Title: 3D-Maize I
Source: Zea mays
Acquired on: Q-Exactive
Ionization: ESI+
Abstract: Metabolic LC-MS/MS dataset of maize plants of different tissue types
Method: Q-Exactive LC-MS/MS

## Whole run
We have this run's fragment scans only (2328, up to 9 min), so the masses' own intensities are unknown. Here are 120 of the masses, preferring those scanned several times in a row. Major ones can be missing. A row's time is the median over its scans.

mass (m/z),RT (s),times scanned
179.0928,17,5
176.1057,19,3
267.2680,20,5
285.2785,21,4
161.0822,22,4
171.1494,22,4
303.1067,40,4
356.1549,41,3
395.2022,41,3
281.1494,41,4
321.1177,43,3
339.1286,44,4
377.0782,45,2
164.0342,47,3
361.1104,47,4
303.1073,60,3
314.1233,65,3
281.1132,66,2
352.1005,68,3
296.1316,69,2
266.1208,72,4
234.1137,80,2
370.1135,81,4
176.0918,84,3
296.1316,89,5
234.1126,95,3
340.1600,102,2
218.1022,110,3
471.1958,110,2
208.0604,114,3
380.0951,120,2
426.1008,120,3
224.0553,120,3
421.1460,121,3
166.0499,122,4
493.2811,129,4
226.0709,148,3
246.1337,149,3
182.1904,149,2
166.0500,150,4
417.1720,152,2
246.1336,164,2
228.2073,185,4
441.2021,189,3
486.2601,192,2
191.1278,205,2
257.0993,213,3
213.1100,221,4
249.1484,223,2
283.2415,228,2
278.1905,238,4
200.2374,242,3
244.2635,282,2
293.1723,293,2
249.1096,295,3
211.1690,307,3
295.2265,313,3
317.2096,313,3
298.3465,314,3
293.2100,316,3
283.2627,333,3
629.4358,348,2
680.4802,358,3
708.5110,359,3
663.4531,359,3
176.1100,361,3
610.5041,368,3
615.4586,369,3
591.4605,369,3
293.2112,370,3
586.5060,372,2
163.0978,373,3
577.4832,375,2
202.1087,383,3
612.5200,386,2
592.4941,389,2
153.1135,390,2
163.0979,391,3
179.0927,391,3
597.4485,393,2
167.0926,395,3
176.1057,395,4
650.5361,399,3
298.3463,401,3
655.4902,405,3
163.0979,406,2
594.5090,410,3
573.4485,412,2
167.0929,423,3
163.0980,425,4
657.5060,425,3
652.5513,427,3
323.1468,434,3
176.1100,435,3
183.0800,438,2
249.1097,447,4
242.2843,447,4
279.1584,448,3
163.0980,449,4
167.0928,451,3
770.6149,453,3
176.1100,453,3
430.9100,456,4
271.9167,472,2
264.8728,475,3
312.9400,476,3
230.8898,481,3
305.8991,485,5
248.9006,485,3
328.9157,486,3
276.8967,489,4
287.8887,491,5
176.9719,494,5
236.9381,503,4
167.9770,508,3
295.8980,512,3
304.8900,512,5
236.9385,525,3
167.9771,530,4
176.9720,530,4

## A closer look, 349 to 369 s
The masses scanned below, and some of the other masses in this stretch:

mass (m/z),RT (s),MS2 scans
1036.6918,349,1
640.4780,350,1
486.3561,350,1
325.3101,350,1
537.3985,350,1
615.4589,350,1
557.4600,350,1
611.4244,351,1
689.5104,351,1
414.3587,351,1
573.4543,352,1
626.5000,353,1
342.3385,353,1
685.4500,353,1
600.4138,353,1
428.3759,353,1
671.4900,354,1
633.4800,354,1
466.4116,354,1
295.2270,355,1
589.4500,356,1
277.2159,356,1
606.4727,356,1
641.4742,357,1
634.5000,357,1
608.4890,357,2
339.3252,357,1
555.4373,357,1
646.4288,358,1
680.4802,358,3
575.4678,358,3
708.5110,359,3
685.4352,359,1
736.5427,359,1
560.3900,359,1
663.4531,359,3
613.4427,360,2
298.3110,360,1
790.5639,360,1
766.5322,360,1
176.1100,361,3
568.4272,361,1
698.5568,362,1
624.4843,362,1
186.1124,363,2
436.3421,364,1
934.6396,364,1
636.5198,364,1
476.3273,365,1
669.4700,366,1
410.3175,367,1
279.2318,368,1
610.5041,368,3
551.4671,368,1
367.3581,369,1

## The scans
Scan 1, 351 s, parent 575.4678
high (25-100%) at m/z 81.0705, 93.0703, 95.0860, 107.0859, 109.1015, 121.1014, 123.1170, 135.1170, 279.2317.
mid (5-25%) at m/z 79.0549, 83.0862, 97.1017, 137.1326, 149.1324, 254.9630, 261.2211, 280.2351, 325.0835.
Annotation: Best ion formula, uncertain: C36H63O5+.
Peak formulas, by exact mass:
- 279.2317 C18H31O2+
- 261.2211 C18H29O+
- 149.1324 C11H17+
- 137.1326 C10H17+
- 135.1170 C10H15+
- 123.1170 C9H15+
- 121.1014 C9H13+
- 109.1015 C8H13+
- 107.0859 C8H11+
- 97.1017 C7H13+
- 95.0860 C7H11+
- 93.0703 C7H9+
- 83.0862 C6H11+
- 81.0705 C6H9+
- 79.0549 C6H7+

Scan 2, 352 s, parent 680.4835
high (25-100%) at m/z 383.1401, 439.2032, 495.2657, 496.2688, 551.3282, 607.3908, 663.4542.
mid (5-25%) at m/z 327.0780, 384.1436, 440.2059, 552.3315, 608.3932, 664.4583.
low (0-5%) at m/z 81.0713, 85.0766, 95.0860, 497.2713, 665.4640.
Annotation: [M+NH4]+ of C42H63O4P, probably Tris(2,4-di-tert-butylphenyl)phosphate, CC(C)(C)c1ccc(OP(=O)(Oc2ccc(C(C)(C)C)cc2C(C)(C)C)Oc2ccc(C(C)(C)C)cc2C(C)(C)C)c(C(C)(C)C)c1.
Peak formulas, by exact mass:
- 663.4542 C42H64O4P+
- 607.3908 C38H56O4P+
- 551.3282 C34H48O4P+
- 495.2657 C30H40O4P+
- 439.2032 C26H32O4P+
- 327.0780 C18H16O4P+
- 95.0860 C7H11+
Candidates for C42H63O4P [M+NH4]+, with the chance of each:
- Tris(2,4-di-tert-butylphenyl)phosphate, CC(C)(C)c1ccc(OP(=O)(Oc2ccc(C(C)(C)C)cc2C(C)(C)C)Oc2ccc(C(C)(C)C)cc2C(C)(C)C)c(C(C)(C)C)c1, p=0.85
- something else, p=0.15

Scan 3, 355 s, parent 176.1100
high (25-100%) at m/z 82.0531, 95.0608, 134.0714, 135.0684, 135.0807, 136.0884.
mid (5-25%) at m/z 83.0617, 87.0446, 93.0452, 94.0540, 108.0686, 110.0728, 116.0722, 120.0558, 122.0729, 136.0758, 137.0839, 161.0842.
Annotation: No confident formula. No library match.

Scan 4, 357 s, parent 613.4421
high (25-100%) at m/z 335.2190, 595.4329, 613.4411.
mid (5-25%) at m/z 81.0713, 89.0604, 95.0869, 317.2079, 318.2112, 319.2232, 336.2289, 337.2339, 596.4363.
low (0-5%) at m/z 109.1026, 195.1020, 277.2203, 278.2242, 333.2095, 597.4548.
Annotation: Mass differences fit H2O to 595.4329. Ranked ion formulas (unconfirmed): C33H61N2O8+ 0.87. The first would be C33H60N2O8 as [M+H]+. Under C33H61N2O8+: assigned ions: 595.4329 C33H59N2O7+, 337.2339 C15H33N2O6+, 335.2190 C15H31N2O6+, 319.2232 C15H31N2O5+, 317.2079 C15H29N2O5+, 195.1020 C11H15O3+. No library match.

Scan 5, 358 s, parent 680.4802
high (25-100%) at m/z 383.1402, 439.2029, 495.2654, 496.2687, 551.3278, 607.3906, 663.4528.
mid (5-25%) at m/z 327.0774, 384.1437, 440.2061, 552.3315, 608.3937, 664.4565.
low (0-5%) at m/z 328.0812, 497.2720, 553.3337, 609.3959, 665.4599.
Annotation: [M+NH4]+ of C42H63O4P, probably Tris(2,4-di-tert-butylphenyl)phosphate, CC(C)(C)c1ccc(OP(=O)(Oc2ccc(C(C)(C)C)cc2C(C)(C)C)Oc2ccc(C(C)(C)C)cc2C(C)(C)C)c(C(C)(C)C)c1.
Peak formulas, by exact mass:
- 663.4528 C42H64O4P+
- 607.3906 C38H56O4P+
- 551.3278 C34H48O4P+
- 495.2654 C30H40O4P+
- 439.2029 C26H32O4P+
- 383.1402 C22H24O4P+
Candidates for C42H63O4P [M+NH4]+, with the chance of each:
- Tris(2,4-di-tert-butylphenyl)phosphate, CC(C)(C)c1ccc(OP(=O)(Oc2ccc(C(C)(C)C)cc2C(C)(C)C)Oc2ccc(C(C)(C)C)cc2C(C)(C)C)c(C(C)(C)C)c1, p=0.86
- something else, p=0.14

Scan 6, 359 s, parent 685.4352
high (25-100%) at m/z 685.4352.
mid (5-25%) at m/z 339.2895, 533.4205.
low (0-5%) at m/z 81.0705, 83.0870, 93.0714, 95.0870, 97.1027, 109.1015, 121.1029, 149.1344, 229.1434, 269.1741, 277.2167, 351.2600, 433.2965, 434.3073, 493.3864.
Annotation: Comes out with scan 2, and together they fit one molecule, C42H63O4P, as [M+NH4]+ there and [M+Na]+ here. The ion is then C42H63NaO4P+.

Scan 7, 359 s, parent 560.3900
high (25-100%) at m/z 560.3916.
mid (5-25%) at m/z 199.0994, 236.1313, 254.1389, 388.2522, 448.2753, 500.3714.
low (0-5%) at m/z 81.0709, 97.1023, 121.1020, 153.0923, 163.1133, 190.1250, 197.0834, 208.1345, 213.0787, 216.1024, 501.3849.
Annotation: Mass differences fit C2H4O2 to 500.3714. Low-mass fragments fit 121.1020 C9H13+. No confident formula. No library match.

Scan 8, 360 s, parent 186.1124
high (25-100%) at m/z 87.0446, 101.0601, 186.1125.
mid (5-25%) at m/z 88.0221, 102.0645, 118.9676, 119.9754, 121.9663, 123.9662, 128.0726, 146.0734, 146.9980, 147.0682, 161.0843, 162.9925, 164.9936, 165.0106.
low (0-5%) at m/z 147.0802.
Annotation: The ion is C9H16NO3+. This scan alone may not settle the call.
Peak formulas, by exact mass:
- 186.1125 precursor
- 101.0601 C5H9O2+
- 87.0446 C4H7O2+

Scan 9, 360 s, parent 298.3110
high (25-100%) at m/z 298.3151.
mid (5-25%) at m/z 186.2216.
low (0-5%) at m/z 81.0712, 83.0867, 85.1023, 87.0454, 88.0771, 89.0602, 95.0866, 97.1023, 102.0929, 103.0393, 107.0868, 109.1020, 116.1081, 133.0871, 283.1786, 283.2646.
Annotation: Low-mass fragments fit 89.0602 C4H9O2+. Commonly read as 89.0602 (polyethylene glycol unit), though other structures fit. No confident formula. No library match.

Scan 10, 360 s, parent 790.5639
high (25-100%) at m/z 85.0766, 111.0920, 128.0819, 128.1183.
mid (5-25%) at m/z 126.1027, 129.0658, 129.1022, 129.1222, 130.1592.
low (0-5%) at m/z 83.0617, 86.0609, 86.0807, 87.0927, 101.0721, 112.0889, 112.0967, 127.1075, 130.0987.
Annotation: Low-mass fragments fit 130.1592 C8H20N+, 129.0658 C5H9N2O2+, 128.1183 C6H14N3+, 128.0819 C5H10N3O+, 126.1027 C6H12N3+, 111.0920 C6H11N2+, 85.0766 C4H9N2+. No confident formula. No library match.

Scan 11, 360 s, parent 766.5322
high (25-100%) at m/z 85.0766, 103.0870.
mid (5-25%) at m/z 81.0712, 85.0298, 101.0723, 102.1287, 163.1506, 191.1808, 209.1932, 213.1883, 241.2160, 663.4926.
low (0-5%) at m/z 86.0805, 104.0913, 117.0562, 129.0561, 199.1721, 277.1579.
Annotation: Low-mass fragments fit 103.0870 C4H11N2O+, 102.1287 C6H16N+, 85.0766 C4H9N2+. No confident formula. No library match.

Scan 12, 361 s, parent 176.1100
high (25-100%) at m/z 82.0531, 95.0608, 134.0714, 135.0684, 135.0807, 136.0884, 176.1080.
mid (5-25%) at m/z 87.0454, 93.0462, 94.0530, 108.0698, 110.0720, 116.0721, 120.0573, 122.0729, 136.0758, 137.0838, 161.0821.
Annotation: No confident formula. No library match.

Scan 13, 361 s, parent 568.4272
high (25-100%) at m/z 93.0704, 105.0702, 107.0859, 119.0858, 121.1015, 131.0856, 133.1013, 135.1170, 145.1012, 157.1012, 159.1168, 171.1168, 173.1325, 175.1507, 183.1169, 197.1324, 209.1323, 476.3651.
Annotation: Low-mass fragments fit 173.1325 C13H17+, 171.1168 C13H15+, 159.1168 C12H15+, 157.1012 C12H13+, 145.1012 C11H13+, 135.1170 C10H15+, 133.1013 C10H13+, 131.0856 C10H11+, 121.1015 C9H13+, 119.0858 C9H11+, 107.0859 C8H11+, 105.0702 C8H9+, 93.0704 C7H9+. Ranked ion formulas (unconfirmed): C36H59NO2P+ 0.11. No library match.

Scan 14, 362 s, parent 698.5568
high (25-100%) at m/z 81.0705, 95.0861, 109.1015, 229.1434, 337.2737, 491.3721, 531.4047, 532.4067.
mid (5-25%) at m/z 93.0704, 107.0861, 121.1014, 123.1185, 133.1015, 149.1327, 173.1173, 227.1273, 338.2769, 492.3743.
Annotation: Best ion formula, uncertain: C40H76NO8+.
Peak formulas, by exact mass:
- 337.2737 C21H37O3+
- 229.1434 C12H21O4+
- 173.1173 C9H17O3+
- 149.1327 C11H17+
- 133.1015 C10H13+
- 121.1014 C9H13+
- 109.1015 C8H13+
- 107.0861 C8H11+
- 95.0861 C7H11+
- 93.0704 C7H9+
- 81.0705 C6H9+

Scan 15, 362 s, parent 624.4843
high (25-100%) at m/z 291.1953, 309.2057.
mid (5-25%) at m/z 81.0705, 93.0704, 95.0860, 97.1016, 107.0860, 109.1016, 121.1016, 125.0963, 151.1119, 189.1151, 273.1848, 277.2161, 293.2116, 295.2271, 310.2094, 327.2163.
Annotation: Ranked ion formulas (unconfirmed): C36H66NO7+ 0.71. Under C36H66NO7+: peaks explained: 327.2163 C18H31O5+, 309.2057 C18H29O4+, 295.2271 C18H31O3+, 293.2116 C18H29O3+, 291.1953 C18H27O3+, 277.2161 C18H29O2+, 273.1848 C18H25O2+, 151.1119 C10H15O+, 125.0963 C8H13O+, 121.1016 C9H13+, 109.1016 C8H13+, 107.0860 C8H11+, 97.1016 C7H13+, 95.0860 C7H11+, 93.0704 C7H9+, 81.0705 C6H9+. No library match.

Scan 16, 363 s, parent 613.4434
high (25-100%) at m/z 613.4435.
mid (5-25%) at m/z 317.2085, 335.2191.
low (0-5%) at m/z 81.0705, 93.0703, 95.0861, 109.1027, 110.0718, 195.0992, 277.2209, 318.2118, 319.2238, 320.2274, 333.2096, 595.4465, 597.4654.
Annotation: Likely formula C36H62O6 ([M+Na]+, ion C36H62NaO6+).
Peak formulas, by exact mass:
- 613.4435 precursor
- 335.2191 C18H32NaO4+
- 317.2085 C18H30NaO3+
- 195.0992 C9H16NaO3+
- 95.0861 C7H11+
- 93.0703 C7H9+
- 81.0705 C6H9+

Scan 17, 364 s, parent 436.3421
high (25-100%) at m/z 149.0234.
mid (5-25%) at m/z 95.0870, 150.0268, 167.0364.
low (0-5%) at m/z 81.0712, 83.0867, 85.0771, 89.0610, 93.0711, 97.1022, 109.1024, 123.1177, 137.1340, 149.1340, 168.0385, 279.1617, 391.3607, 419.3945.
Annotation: The ion is C26H46NO4+. This scan alone may not settle the call.
Peak formulas, by exact mass:
- 149.0234 C8H5O3+
- 109.1024 C8H13+

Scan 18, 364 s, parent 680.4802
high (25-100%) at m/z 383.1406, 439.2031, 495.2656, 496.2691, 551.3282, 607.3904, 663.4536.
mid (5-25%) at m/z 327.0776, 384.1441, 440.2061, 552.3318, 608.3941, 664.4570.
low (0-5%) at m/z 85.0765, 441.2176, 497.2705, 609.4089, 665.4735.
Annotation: [M+NH4]+ of C42H63O4P, probably Tris(2,4-di-tert-butylphenyl)phosphate, CC(C)(C)c1ccc(OP(=O)(Oc2ccc(C(C)(C)C)cc2C(C)(C)C)Oc2ccc(C(C)(C)C)cc2C(C)(C)C)c(C(C)(C)C)c1.
Peak formulas, by exact mass:
- 663.4536 C42H64O4P+
- 607.3904 C38H56O4P+
- 551.3282 C34H48O4P+
- 495.2656 C30H40O4P+
- 439.2031 C26H32O4P+
- 383.1406 C22H24O4P+
- 327.0776 C18H16O4P+
Candidates for C42H63O4P [M+NH4]+, with the chance of each:
- Tris(2,4-di-tert-butylphenyl)phosphate, CC(C)(C)c1ccc(OP(=O)(Oc2ccc(C(C)(C)C)cc2C(C)(C)C)Oc2ccc(C(C)(C)C)cc2C(C)(C)C)c(C(C)(C)C)c1, p=0.86
- something else, p=0.14

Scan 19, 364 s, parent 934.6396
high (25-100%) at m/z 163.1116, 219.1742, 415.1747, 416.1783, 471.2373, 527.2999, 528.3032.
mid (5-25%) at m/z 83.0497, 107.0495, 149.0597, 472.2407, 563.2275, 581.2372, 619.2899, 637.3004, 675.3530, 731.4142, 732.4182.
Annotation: [M+NH4]+ of C56H84O10, probably CC(C)(C)c1cc(CCC(=O)OCC(CO)(COC(=O)CCc2cc(C(C)(C)C)c(O)c(C(C)(C)C)c2)COC(=O)CCc2cc(C(C)(C)C)c(O)c(C(C)(C)C)c2)cc(C(C)(C)C)c1O.
Peak formulas, by exact mass:
- 637.3004 C36H45O10+
- 527.2999 C31H43O7+
- 471.2373 C27H35O7+
- 415.1747 C23H27O7+
- 219.1742 C15H23O+ (piece *Cc1cc(C(C)(C)C)c(O)c(C(C)(C)C)c1)
- 163.1116 C11H15O+
- 149.0597 C9H9O2+
- 107.0495 C7H7O+ hydroxybenzyl
- 83.0497 C5H7O+
Candidates for C56H84O10 [M+NH4]+, with the chance of each:
- CC(C)(C)c1cc(CCC(=O)OCC(CO)(COC(=O)CCc2cc(C(C)(C)C)c(O)c(C(C)(C)C)c2)COC(=O)CCc2cc(C(C)(C)C)c(O)c(C(C)(C)C)c2)cc(C(C)(C)C)c1O, p=0.75
- something else, p=0.25

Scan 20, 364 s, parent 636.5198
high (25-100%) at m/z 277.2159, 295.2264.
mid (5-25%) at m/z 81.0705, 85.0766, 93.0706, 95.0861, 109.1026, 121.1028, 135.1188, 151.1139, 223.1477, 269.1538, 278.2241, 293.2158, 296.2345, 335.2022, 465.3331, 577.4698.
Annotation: Low-mass fragments fit 95.0861 C7H11+, 93.0706 C7H9+, 85.0766 C4H9N2+, 81.0705 C6H9+. No confident formula. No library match.

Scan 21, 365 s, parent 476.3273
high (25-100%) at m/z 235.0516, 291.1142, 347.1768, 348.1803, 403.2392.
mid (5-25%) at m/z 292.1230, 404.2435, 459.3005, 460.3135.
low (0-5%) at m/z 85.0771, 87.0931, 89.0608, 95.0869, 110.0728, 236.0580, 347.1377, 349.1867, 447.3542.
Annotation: [M+NH4]+ of C28H43O3P; best candidate, uncertain: bis(2,4-ditert-butylphenyl) hydrogen phosphite, CC(C)(C)c1ccc(OP(O)Oc2ccc(C(C)(C)C)cc2C(C)(C)C)c(C(C)(C)C)c1. Likely class: Benzene and substituted derivatives.
Peak formulas, by exact mass:
- 403.2392 C24H36O3P+
- 347.1768 C20H28O3P+
- 292.1230 C16H21O3P+•
- 291.1142 C16H20O3P+
- 235.0516 C12H12O3P+
Candidates for C28H43O3P [M+NH4]+, with the chance of each:
- bis(2,4-ditert-butylphenyl) hydrogen phosphite, CC(C)(C)c1ccc(OP(O)Oc2ccc(C(C)(C)C)cc2C(C)(C)C)c(C(C)(C)C)c1, p=0.58
- something else, p=0.42

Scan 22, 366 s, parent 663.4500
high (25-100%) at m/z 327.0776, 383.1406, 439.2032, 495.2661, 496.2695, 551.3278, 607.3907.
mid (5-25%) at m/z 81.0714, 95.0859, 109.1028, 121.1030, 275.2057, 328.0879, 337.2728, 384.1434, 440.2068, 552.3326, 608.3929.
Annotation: This mass peaks at the same time as that of scan 2, and the two masses fit one molecule, C42H63O4P, as [M+NH4]+ there and [M+H]+ here. [M+H]+ of C42H63O4P, probably Tris(2,4-di-tert-butylphenyl)phosphate, CC(C)(C)c1ccc(OP(=O)(Oc2ccc(C(C)(C)C)cc2C(C)(C)C)Oc2ccc(C(C)(C)C)cc2C(C)(C)C)c(C(C)(C)C)c1.
Peak formulas, by exact mass:
- 607.3907 C38H56O4P+
- 551.3278 C34H48O4P+
- 495.2661 C30H40O4P+
- 439.2032 C26H32O4P+
- 383.1406 C22H24O4P+
- 95.0859 C7H11+
Candidates for C42H63O4P [M+H]+, with the chance of each:
- Tris(2,4-di-tert-butylphenyl)phosphate, CC(C)(C)c1ccc(OP(=O)(Oc2ccc(C(C)(C)C)cc2C(C)(C)C)Oc2ccc(C(C)(C)C)cc2C(C)(C)C)c(C(C)(C)C)c1, p=0.80
- something else, p=0.20

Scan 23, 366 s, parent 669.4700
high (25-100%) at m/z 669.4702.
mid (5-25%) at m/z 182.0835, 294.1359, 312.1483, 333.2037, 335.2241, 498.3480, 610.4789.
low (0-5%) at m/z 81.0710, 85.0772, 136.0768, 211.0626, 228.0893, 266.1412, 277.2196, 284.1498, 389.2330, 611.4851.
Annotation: Best ion formula, uncertain: C39H66NaO7+. This ion alone may not settle the call.

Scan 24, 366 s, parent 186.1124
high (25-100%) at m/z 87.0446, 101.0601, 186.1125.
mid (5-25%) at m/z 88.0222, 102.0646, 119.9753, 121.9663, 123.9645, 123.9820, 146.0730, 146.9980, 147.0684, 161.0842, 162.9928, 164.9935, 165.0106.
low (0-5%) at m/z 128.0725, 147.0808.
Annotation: The ion is C9H16NO3+. This scan alone may not settle the call.
Peak formulas, by exact mass:
- 186.1125 precursor
- 101.0601 C5H9O2+
- 87.0446 C4H7O2+

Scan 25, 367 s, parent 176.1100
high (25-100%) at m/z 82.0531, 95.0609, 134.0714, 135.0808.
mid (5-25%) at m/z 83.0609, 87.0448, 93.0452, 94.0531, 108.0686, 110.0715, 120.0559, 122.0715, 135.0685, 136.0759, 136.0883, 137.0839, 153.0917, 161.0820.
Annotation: No confident formula. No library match.

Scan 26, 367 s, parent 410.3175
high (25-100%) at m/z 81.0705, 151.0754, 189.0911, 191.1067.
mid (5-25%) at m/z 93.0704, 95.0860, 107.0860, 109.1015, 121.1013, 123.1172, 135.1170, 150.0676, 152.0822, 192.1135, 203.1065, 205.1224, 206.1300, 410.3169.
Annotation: Formula only (level 4): ion C28H42O2+; adduct uncertain.
Peak formulas, by exact mass:
- 410.3169 precursor
- 206.1300 C13H18O2+•
- 205.1224 C13H17O2+
- 203.1065 C13H15O2+
- 191.1067 C12H15O2+
- 189.0911 C12H13O2+
- 151.0754 C9H11O2+
- 150.0676 C9H10O2+•
- 135.1170 C10H15+
- 123.1172 C9H15+
- 121.1013 C9H13+
- 109.1015 C8H13+
- 107.0860 C8H11+
- 95.0860 C7H11+
- 93.0704 C7H9+
- 81.0705 C6H9+

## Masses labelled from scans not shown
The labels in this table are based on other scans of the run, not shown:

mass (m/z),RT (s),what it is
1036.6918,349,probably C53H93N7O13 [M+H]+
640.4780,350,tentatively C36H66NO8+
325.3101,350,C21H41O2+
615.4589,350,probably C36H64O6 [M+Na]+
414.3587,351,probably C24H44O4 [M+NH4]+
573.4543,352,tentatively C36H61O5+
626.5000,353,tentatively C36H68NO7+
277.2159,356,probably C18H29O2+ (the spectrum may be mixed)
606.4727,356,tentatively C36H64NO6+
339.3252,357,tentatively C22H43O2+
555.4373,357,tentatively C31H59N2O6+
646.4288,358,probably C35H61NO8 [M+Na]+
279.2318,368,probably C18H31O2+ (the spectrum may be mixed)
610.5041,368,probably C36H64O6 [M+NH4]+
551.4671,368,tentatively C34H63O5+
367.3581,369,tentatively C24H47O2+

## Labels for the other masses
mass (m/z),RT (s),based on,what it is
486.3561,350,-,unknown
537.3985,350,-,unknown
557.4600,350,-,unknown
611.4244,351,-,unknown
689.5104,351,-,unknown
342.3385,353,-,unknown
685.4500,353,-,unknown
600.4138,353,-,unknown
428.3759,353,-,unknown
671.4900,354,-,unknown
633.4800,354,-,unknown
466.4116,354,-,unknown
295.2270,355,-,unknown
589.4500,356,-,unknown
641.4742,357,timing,probably [M+NH4]+ of the molecule that gives 646.4288 (C35H61NO8)
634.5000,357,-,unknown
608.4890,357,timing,probably [M+NH4]+ of the molecule that gives 613.4427 (C36H62O6)
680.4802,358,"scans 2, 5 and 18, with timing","probably [M+NH4]+ of the molecule that gives 663.4531 (likely Tris(2,4-di-tert-butylphenyl)phosphate), usually a lab contaminant"
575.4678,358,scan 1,tentatively C36H63O5+
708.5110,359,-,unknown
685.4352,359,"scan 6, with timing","probably [M+Na]+ of the molecule that gives 663.4531 (likely Tris(2,4-di-tert-butylphenyl)phosphate), usually a lab contaminant"
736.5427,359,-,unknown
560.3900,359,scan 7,unknown
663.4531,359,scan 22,"likely Tris(2,4-di-tert-butylphenyl)phosphate, C42H63O4P [M+H]+, usually a lab contaminant"
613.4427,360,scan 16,probably C36H62O6 [M+Na]+
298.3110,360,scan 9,unknown
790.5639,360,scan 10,unknown
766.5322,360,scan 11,unknown
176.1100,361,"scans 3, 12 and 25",unknown
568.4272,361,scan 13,unknown
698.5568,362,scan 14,tentatively C40H76NO8+
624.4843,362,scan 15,unknown
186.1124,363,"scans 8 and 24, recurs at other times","probably C9H16NO3+ (perhaps background, or a peak's tail)"
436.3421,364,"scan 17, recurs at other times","probably C26H46NO4+ (perhaps background, or a peak's tail)"
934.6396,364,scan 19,"likely CC(C)(C)c1cc(CCC(=O)OCC(CO)(COC(=O)CCc2cc(C(C)(C)C)c(O)c(C(C)(C)C)c2)COC(=O)CCc2cc(C(C)(C)C)c(O)c(C(C)(C)C)c2)cc(C(C)(C)C)c1O, C56H84O10 [M+NH4]+, usually a lab contaminant"
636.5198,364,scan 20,unknown
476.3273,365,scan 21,"tentatively bis(2,4-ditert-butylphenyl) hydrogen phosphite, C28H43O3P [M+NH4]+, usually a lab contaminant"
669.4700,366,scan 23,tentatively C39H66NaO7+
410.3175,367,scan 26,C28H42O2+

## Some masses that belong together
- At 358 s, 2 masses probably come from one molecule, C35H61NO8: 646.4288 [M+Na]+ and 641.4742 [M+NH4]+.
- At 359 s, 3 masses probably come from one molecule, likely Tris(2,4-di-tert-butylphenyl)phosphate (C42H63O4P), usually a lab contaminant: 663.4531 [M+H]+, 685.4352 [M+Na]+ and 680.4802 [M+NH4]+.
- At 360 s, 2 masses probably come from one molecule, C36H62O6: 613.4427 [M+Na]+ and 608.4890 [M+NH4]+.